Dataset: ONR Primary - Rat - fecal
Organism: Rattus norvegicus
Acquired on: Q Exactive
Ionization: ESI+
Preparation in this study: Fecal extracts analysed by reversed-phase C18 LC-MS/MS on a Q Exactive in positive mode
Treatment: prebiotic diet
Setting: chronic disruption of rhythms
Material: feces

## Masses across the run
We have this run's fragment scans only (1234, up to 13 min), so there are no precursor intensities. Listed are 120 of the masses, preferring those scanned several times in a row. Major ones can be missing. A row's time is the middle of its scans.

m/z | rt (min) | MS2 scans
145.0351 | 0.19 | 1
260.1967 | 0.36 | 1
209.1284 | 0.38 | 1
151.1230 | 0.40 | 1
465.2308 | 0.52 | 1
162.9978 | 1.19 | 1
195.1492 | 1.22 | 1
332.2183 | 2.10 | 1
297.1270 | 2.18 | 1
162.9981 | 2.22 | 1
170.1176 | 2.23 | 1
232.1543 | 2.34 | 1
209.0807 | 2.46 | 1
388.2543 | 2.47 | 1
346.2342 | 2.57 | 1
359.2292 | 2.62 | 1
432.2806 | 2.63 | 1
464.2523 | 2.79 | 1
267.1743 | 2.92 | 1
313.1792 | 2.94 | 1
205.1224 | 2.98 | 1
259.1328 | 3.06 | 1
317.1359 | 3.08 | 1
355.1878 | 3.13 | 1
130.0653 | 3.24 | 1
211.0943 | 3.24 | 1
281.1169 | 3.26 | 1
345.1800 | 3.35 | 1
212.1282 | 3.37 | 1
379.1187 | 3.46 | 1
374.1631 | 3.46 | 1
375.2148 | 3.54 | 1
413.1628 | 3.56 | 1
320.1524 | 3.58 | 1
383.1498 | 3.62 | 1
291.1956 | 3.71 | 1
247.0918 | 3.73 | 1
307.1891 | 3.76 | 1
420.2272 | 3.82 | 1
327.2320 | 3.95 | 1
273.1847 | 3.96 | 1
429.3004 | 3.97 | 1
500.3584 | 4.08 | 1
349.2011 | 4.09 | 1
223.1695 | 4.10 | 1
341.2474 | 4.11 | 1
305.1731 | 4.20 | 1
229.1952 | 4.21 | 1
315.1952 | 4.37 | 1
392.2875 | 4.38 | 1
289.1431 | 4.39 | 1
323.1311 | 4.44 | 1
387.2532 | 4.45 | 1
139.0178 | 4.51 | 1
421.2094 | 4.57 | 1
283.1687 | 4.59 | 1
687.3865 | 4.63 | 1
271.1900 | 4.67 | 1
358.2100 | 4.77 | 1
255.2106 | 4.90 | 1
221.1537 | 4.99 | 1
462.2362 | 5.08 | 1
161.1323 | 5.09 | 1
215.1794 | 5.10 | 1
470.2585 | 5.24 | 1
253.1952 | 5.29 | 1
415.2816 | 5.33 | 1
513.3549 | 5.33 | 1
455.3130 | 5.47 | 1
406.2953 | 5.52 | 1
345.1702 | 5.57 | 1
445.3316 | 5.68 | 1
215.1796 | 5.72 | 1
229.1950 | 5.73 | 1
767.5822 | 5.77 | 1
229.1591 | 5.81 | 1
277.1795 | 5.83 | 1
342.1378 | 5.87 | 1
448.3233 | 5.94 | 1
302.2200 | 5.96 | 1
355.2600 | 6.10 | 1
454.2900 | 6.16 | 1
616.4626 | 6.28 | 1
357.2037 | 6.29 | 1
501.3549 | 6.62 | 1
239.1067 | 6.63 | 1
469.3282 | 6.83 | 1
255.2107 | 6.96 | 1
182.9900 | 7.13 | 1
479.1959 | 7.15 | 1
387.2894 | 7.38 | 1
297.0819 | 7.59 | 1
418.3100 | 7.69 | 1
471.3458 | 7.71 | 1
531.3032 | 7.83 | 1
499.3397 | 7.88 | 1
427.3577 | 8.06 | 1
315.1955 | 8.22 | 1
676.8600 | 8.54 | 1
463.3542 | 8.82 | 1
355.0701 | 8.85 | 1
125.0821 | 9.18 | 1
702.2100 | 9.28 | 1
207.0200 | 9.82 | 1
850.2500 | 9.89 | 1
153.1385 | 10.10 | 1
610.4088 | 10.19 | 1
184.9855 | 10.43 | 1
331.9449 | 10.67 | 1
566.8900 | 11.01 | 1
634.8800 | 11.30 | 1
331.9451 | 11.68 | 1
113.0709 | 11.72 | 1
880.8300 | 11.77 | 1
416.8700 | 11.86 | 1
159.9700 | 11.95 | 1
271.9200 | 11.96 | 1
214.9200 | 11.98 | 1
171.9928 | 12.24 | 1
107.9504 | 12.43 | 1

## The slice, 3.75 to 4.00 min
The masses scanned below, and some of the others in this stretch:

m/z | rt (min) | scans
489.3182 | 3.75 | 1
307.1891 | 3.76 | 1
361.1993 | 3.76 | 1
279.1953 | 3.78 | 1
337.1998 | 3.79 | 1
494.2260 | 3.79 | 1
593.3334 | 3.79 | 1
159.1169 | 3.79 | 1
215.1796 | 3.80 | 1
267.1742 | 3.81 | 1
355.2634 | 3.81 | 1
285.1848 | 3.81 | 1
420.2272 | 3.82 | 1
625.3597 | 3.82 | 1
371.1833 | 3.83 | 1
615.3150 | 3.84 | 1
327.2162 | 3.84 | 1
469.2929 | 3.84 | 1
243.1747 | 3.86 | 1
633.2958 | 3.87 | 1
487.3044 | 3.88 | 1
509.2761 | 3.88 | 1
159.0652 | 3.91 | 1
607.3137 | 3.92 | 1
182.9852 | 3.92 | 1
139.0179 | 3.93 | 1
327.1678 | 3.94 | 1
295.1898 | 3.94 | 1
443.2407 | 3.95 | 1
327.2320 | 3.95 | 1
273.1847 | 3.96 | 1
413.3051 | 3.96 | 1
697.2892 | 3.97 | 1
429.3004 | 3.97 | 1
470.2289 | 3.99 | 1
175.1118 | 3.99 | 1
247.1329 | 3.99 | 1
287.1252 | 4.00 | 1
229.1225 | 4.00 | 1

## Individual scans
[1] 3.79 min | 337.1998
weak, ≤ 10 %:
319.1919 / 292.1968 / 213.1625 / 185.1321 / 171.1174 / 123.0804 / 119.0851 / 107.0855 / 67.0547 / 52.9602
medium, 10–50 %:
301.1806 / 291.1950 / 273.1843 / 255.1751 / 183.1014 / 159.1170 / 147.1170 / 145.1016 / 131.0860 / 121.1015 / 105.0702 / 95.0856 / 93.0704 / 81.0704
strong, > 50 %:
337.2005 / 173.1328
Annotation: Tentative composition C19H29O5+. This ion alone may not settle the call.
Assigned peaks: 337.2005 = C19H29O5+ precursor | 319.1919 = C19H27O4+ | 301.1806 = C19H25O3+ | 291.1950 = C18H27O3+ | 273.1843 = C18H25O2+ | 255.1751 = C18H23O+ | 185.1321 = C14H17+ | 183.1014 = C10H15O3+ | 173.1328 = C13H17+ | 171.1174 = C13H15+ | 159.1170 = C12H15+ | 147.1170 = C11H15+ | 145.1016 = C11H13+ | 131.0860 = C10H11+ | 123.0804 = C8H11O+ | 121.1015 = C9H13+ | 119.0851 = C9H11+ | 107.0855 = C8H11+ | 105.0702 = C8H9+ | 95.0856 = C7H11+ | 93.0704 = C7H9+ | 81.0704 = C6H9+ | 67.0547 = C5H7+

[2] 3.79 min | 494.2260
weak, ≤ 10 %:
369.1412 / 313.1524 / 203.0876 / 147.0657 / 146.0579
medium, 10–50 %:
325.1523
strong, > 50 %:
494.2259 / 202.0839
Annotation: Tentative composition C25H33N3NaO6+. This ion alone may not settle the call.
Assigned peaks: 494.2259 = C25H33N3NaO6+ precursor | 369.1412 = C18H22N2NaO5+ | 325.1523 = C17H22N2NaO3+ | 202.0839 = C10H13NNaO2+ | 147.0657 = C6H11O4+ | 146.0579 = C7H9NNaO+

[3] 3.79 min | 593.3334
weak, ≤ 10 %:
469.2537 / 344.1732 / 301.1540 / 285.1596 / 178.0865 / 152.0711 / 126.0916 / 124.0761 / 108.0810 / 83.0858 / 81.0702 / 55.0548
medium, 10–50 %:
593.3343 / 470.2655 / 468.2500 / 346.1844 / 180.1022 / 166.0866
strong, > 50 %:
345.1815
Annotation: Tentatively Urobilinogen, CCC1=C(C)C(Cc2[nH]c(Cc3[nH]c(CC4NC(=O)C(C)=C4CC)c(C)c3CCC(=O)O)c(CCC(=O)O)c2C)NC1=O (C33H44N4O6, [M+H]+).
Possible structures for C33H44N4O6 [M+H]+ (probability): Urobilinogen, CCC1=C(C)C(Cc2[nH]c(Cc3[nH]c(CC4NC(=O)C(C)=C4CC)c(C)c3CCC(=O)O)c(CCC(=O)O)c2C)NC1=O 54% | other 46%
Assigned peaks: 593.3343 = C33H45N4O6+ precursor | 470.2655 = C26H36N3O5+ | 468.2500 = C26H34N3O5+ | 345.1815 = C19H25N2O4+ | 301.1540 = C17H21N2O3+ | 285.1596 = C17H21N2O2+ | 180.1022 = C10H14NO2+ | 178.0865 = C10H12NO2+ | 166.0866 = C9H12NO2+ | 152.0711 = C8H10NO2+ | 126.0916 = C7H12NO+ | 124.0761 = C7H10NO+ | 83.0858 = C6H11+ | 81.0702 = C6H9+ | 55.0548 = C4H7+

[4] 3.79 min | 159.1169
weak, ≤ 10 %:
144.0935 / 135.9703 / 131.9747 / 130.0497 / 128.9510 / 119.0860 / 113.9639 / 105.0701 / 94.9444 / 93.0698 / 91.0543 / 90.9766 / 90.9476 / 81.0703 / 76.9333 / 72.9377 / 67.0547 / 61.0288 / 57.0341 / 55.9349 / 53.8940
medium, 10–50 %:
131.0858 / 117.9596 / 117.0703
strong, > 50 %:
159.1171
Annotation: Composition C12H15+; not identified further. A better scan would help confirm this.
Assigned peaks: 159.1171 = C12H15+ precursor | 144.0935 = C11H12+• | 131.0858 = C10H11+ | 119.0860 = C9H11+ | 117.0703 = C9H9+ | 105.0701 = C8H9+ | 93.0698 = C7H9+ | 91.0543 = C7H7+ | 81.0703 = C6H9+ | 67.0547 = C5H7+

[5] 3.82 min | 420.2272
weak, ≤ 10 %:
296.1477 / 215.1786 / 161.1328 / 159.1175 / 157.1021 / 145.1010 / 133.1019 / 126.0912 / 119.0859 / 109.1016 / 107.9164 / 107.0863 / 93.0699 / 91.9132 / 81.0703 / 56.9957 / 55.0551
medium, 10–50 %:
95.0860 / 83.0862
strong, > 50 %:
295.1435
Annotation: Tentative composition C25H30N3O3+.
Assigned peaks: 295.1435 = C18H19N2O2+ | 161.1328 = C12H17+ | 159.1175 = C12H15+ | 157.1021 = C12H13+ | 145.1010 = C11H13+ | 133.1019 = C10H13+ | 126.0912 = C7H12NO+ | 119.0859 = C9H11+ | 109.1016 = C8H13+ | 107.0863 = C8H11+ | 95.0860 = C7H11+ | 93.0699 = C7H9+ | 83.0862 = C6H11+ | 81.0703 = C6H9+ | 55.0551 = C4H7+

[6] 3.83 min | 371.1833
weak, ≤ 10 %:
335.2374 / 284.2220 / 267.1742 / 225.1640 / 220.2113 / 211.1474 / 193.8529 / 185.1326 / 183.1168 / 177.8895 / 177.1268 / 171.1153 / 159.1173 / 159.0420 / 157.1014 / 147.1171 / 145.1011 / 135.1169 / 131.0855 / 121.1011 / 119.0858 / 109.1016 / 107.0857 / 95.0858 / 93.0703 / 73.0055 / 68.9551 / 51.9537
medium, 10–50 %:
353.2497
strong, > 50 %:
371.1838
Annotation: Tentative composition C20H28NaO5+.
Assigned peaks: 371.1838 = C20H28NaO5+ precursor | 267.1742 = C19H23O+ | 225.1640 = C17H21+ | 185.1326 = C14H17+ | 183.1168 = C14H15+ | 177.1268 = C12H17O+ | 159.1173 = C12H15+ | 159.0420 = C8H8NaO2+ | 157.1014 = C12H13+ | 147.1171 = C11H15+ | 145.1011 = C11H13+ | 135.1169 = C10H15+ | 131.0855 = C10H11+ | 121.1011 = C9H13+ | 119.0858 = C9H11+ | 109.1016 = C8H13+ | 107.0857 = C8H11+ | 95.0858 = C7H11+ | 93.0703 = C7H9+

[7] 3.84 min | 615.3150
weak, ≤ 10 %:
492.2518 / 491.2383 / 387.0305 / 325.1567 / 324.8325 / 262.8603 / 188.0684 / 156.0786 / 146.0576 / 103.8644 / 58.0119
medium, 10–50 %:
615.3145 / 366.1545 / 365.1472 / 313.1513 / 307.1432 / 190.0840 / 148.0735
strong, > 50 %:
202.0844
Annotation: Appears at about the same time as scan 3, and the two masses fit one molecule, C33H44N4O6, as [M+H]+ there and [M+Na]+ here. Tentatively Urobilinogen, CCC1=C(C)C(Cc2[nH]c(Cc3[nH]c(CC4NC(=O)C(C)=C4CC)c(C)c3CCC(=O)O)c(CCC(=O)O)c2C)NC1=O (C33H44N4O6, [M+Na]+).
Possible structures for C33H44N4O6 [M+Na]+ (probability): Urobilinogen, CCC1=C(C)C(Cc2[nH]c(Cc3[nH]c(CC4NC(=O)C(C)=C4CC)c(C)c3CCC(=O)O)c(CCC(=O)O)c2C)NC1=O 67% | CCC1=C(C)C(Cc2[nH]c(Cc3[nH]c(CC4NC(=O)C(CC)=C4C)c(C)c3CCC(=O)O)c(CCC(=O)O)c2C)NC1=O 8% | other 25%
Assigned peaks: 615.3145 = C33H44N4NaO6+ precursor | 325.1567 = C22H22NaO+ | 313.1513 = C13H21N4O5+ | 307.1432 = C17H20N2NaO2+ | 202.0844 = C10H13NNaO2+ | 190.0840 = C9H13NNaO2+ | 188.0684 = C9H11NNaO2+ | 156.0786 = C9H11NNa+ | 148.0735 = C7H11NNaO+ | 146.0576 = C7H9NNaO+

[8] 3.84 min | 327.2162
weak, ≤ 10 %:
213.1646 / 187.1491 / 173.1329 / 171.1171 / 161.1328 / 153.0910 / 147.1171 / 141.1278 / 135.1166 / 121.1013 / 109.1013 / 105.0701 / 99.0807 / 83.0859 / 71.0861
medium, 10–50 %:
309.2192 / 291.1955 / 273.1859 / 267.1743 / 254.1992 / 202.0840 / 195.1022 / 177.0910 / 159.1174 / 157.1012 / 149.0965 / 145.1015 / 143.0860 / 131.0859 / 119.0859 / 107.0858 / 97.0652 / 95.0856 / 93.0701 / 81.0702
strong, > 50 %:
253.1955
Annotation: Tentative composition C18H31O5+. A better scan would help confirm this.
Assigned peaks: 291.1955 = C18H27O3+ | 273.1859 = C18H25O2+ | 213.1646 = C16H21+ | 195.1022 = C11H15O3+ | 177.0910 = C11H13O2+ | 173.1329 = C13H17+ | 171.1171 = C13H15+ | 161.1328 = C12H17+ | 159.1174 = C12H15+ | 157.1012 = C12H13+ | 153.0910 = C9H13O2+ | 149.0965 = C10H13O+ | 147.1171 = C11H15+ | 145.1015 = C11H13+ | 143.0860 = C11H11+ | 141.1278 = C9H17O+ | 135.1166 = C10H15+ | 131.0859 = C10H11+ | 121.1013 = C9H13+ | 119.0859 = C9H11+ | 109.1013 = C8H13+ | 107.0858 = C8H11+ | 105.0701 = C8H9+ | 99.0807 = C6H11O+ | 97.0652 = C6H9O+ | 95.0856 = C7H11+ | 93.0701 = C7H9+ | 83.0859 = C6H11+ | 81.0702 = C6H9+ | 71.0861 = C5H11+

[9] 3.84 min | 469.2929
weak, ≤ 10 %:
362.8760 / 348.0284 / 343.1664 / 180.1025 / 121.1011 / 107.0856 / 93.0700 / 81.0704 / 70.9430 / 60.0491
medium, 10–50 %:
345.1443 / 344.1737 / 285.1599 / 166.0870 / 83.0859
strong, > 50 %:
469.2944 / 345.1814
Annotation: Tentative composition C27H42NaO5+. This ion alone may not settle the call. Some main peaks are unassigned, so the spectrum may be mixed.

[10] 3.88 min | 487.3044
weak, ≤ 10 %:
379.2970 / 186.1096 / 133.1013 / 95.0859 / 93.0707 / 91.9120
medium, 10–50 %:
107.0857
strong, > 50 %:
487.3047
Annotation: Tentative composition C27H44NaO6+. A better scan would help confirm this.
Possible structures for C27H44O6 [M+Na]+ (probability): Ecdysone, CC(C(O)CCC(C)(C)O)C1CCC2(O)C3=CC(=O)C4CC(O)C(O)CC4(C)C3CCC12C 28% | Ponasterone A, CC(C)CCC(O)C(C)(O)C1CCC2(O)C3=CC(=O)C4CC(O)C(O)CC4(C)C3CCC12C 7% | other 65%
Assigned peaks: 487.3047 = C27H44NaO6+ precursor | 379.2970 = C25H40NaO+ | 133.1013 = C10H13+ | 107.0857 = C8H11+ | 95.0859 = C7H11+ | 93.0707 = C7H9+

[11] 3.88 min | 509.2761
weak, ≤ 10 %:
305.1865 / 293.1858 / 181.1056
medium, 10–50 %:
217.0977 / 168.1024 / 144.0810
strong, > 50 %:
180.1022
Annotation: Fragments with one fitting formula: 168.1024 C9H14NO2+, 144.0810 C10H10N+. Tentative formulas, best first: C28H37N4O5+, score 0.22.

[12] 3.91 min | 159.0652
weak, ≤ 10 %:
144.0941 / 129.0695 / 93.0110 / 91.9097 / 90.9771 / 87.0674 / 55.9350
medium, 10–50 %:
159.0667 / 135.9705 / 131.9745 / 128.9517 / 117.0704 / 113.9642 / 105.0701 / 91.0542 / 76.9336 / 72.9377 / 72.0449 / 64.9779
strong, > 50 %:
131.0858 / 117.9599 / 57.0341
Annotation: Tentative composition C7H11O4+. A better scan would help confirm this.

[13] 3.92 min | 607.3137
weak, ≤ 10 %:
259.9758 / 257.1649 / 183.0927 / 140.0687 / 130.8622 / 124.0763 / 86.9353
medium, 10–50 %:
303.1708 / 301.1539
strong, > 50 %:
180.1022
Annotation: Tentative composition C33H43N4O7+.
Assigned peaks: 303.1708 = C17H23N2O3+ | 301.1539 = C17H21N2O3+ | 257.1649 = C16H21N2O+ | 183.0927 = C12H11N2+ | 180.1022 = C10H14NO2+ | 124.0763 = C7H10NO+

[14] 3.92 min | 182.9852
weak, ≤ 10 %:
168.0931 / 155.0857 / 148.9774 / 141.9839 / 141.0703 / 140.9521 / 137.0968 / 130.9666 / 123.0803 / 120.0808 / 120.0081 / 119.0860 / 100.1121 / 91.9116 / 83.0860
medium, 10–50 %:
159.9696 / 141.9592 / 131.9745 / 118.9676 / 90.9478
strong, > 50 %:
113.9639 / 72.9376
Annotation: Reads as inorganic or metal-containing ion.

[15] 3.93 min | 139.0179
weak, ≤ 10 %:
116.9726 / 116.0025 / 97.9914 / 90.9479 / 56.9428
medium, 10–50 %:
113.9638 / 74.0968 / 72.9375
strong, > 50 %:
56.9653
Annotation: Reads as inorganic or metal-containing ion.

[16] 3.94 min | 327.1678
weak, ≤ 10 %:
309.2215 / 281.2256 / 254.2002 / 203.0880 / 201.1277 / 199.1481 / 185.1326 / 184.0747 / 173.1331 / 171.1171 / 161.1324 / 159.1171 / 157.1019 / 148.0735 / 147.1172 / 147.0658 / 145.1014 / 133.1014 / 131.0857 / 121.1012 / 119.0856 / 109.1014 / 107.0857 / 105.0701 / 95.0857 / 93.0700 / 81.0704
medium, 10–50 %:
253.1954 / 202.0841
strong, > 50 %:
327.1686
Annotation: Fragments with one fitting formula: 173.1331 C13H17+, 171.1171 C13H15+, 161.1324 C12H17+, 159.1171 C12H15+, 157.1019 C12H13+, 147.1172 C11H15+, 145.1014 C11H13+, 133.1014 C10H13+, 131.0857 C10H11+, 121.1012 C9H13+, 119.0856 C9H11+, 107.0857 C8H11+, 105.0701 C8H9+, 95.0857 C7H11+, 93.0700 C7H9+, 81.0704 C6H9+.

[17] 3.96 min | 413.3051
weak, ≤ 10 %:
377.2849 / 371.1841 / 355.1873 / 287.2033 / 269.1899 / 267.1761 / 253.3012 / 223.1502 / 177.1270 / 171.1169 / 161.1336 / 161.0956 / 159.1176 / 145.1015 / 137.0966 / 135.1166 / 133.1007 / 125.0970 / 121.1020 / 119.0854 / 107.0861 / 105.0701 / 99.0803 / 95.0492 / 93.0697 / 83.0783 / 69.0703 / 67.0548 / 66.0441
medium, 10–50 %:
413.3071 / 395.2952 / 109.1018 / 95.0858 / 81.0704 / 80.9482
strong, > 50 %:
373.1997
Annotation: Composition C27H41O3+; not identified further.

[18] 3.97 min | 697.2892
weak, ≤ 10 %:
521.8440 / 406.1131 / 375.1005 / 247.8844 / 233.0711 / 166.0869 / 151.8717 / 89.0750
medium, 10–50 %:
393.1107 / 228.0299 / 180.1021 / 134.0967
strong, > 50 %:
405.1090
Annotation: Fragments with one fitting formula: 166.0869 C9H12NO2+, 134.0967 C9H12N+.

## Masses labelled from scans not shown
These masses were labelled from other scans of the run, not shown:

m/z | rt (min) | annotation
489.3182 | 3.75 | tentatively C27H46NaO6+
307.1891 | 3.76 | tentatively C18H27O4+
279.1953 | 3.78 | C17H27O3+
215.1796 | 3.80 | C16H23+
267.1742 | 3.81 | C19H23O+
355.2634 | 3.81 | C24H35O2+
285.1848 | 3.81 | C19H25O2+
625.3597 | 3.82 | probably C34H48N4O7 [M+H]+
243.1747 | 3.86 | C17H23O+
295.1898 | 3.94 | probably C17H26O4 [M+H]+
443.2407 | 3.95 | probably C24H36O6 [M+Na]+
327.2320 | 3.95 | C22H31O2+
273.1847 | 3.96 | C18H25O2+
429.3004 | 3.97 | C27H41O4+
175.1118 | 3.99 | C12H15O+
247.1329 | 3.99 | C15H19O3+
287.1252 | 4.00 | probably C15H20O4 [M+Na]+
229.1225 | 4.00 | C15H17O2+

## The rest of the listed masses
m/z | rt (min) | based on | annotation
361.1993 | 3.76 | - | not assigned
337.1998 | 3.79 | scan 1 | tentatively C19H29O5+
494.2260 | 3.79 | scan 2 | tentatively C25H33N3NaO6+
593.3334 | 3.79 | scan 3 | tentatively Urobilinogen, C33H44N4O6 [M+H]+
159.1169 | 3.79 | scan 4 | probably C12H15+
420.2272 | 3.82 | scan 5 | tentatively C25H30N3O3+
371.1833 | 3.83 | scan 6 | tentatively C20H28NaO5+
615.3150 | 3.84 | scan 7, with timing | probably [M+Na]+ of the molecule that gives 593.3334 (tentatively Urobilinogen)
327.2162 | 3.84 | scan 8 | tentatively C18H31O5+
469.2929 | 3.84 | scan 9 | tentatively C27H42NaO5+ (the spectrum may be mixed)
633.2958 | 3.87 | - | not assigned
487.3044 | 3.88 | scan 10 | tentatively C27H44NaO6+
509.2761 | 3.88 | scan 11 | not assigned
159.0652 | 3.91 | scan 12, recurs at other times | tentatively C7H11O4+ (perhaps background, or a peak's tail)
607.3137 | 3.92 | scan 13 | tentatively C33H43N4O7+
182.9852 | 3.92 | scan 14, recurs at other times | probably an inorganic or metal-containing ion (perhaps background, or a peak's tail)
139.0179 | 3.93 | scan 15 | probably an inorganic or metal-containing ion
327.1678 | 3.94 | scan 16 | not assigned
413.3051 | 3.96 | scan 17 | probably C27H41O3+
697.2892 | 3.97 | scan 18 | not assigned
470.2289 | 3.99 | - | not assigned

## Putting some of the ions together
- At 3.79 min, 2 masses probably come from one molecule, tentatively Urobilinogen (C33H44N4O6): 593.3334 [M+H]+ and 615.3150 [M+Na]+.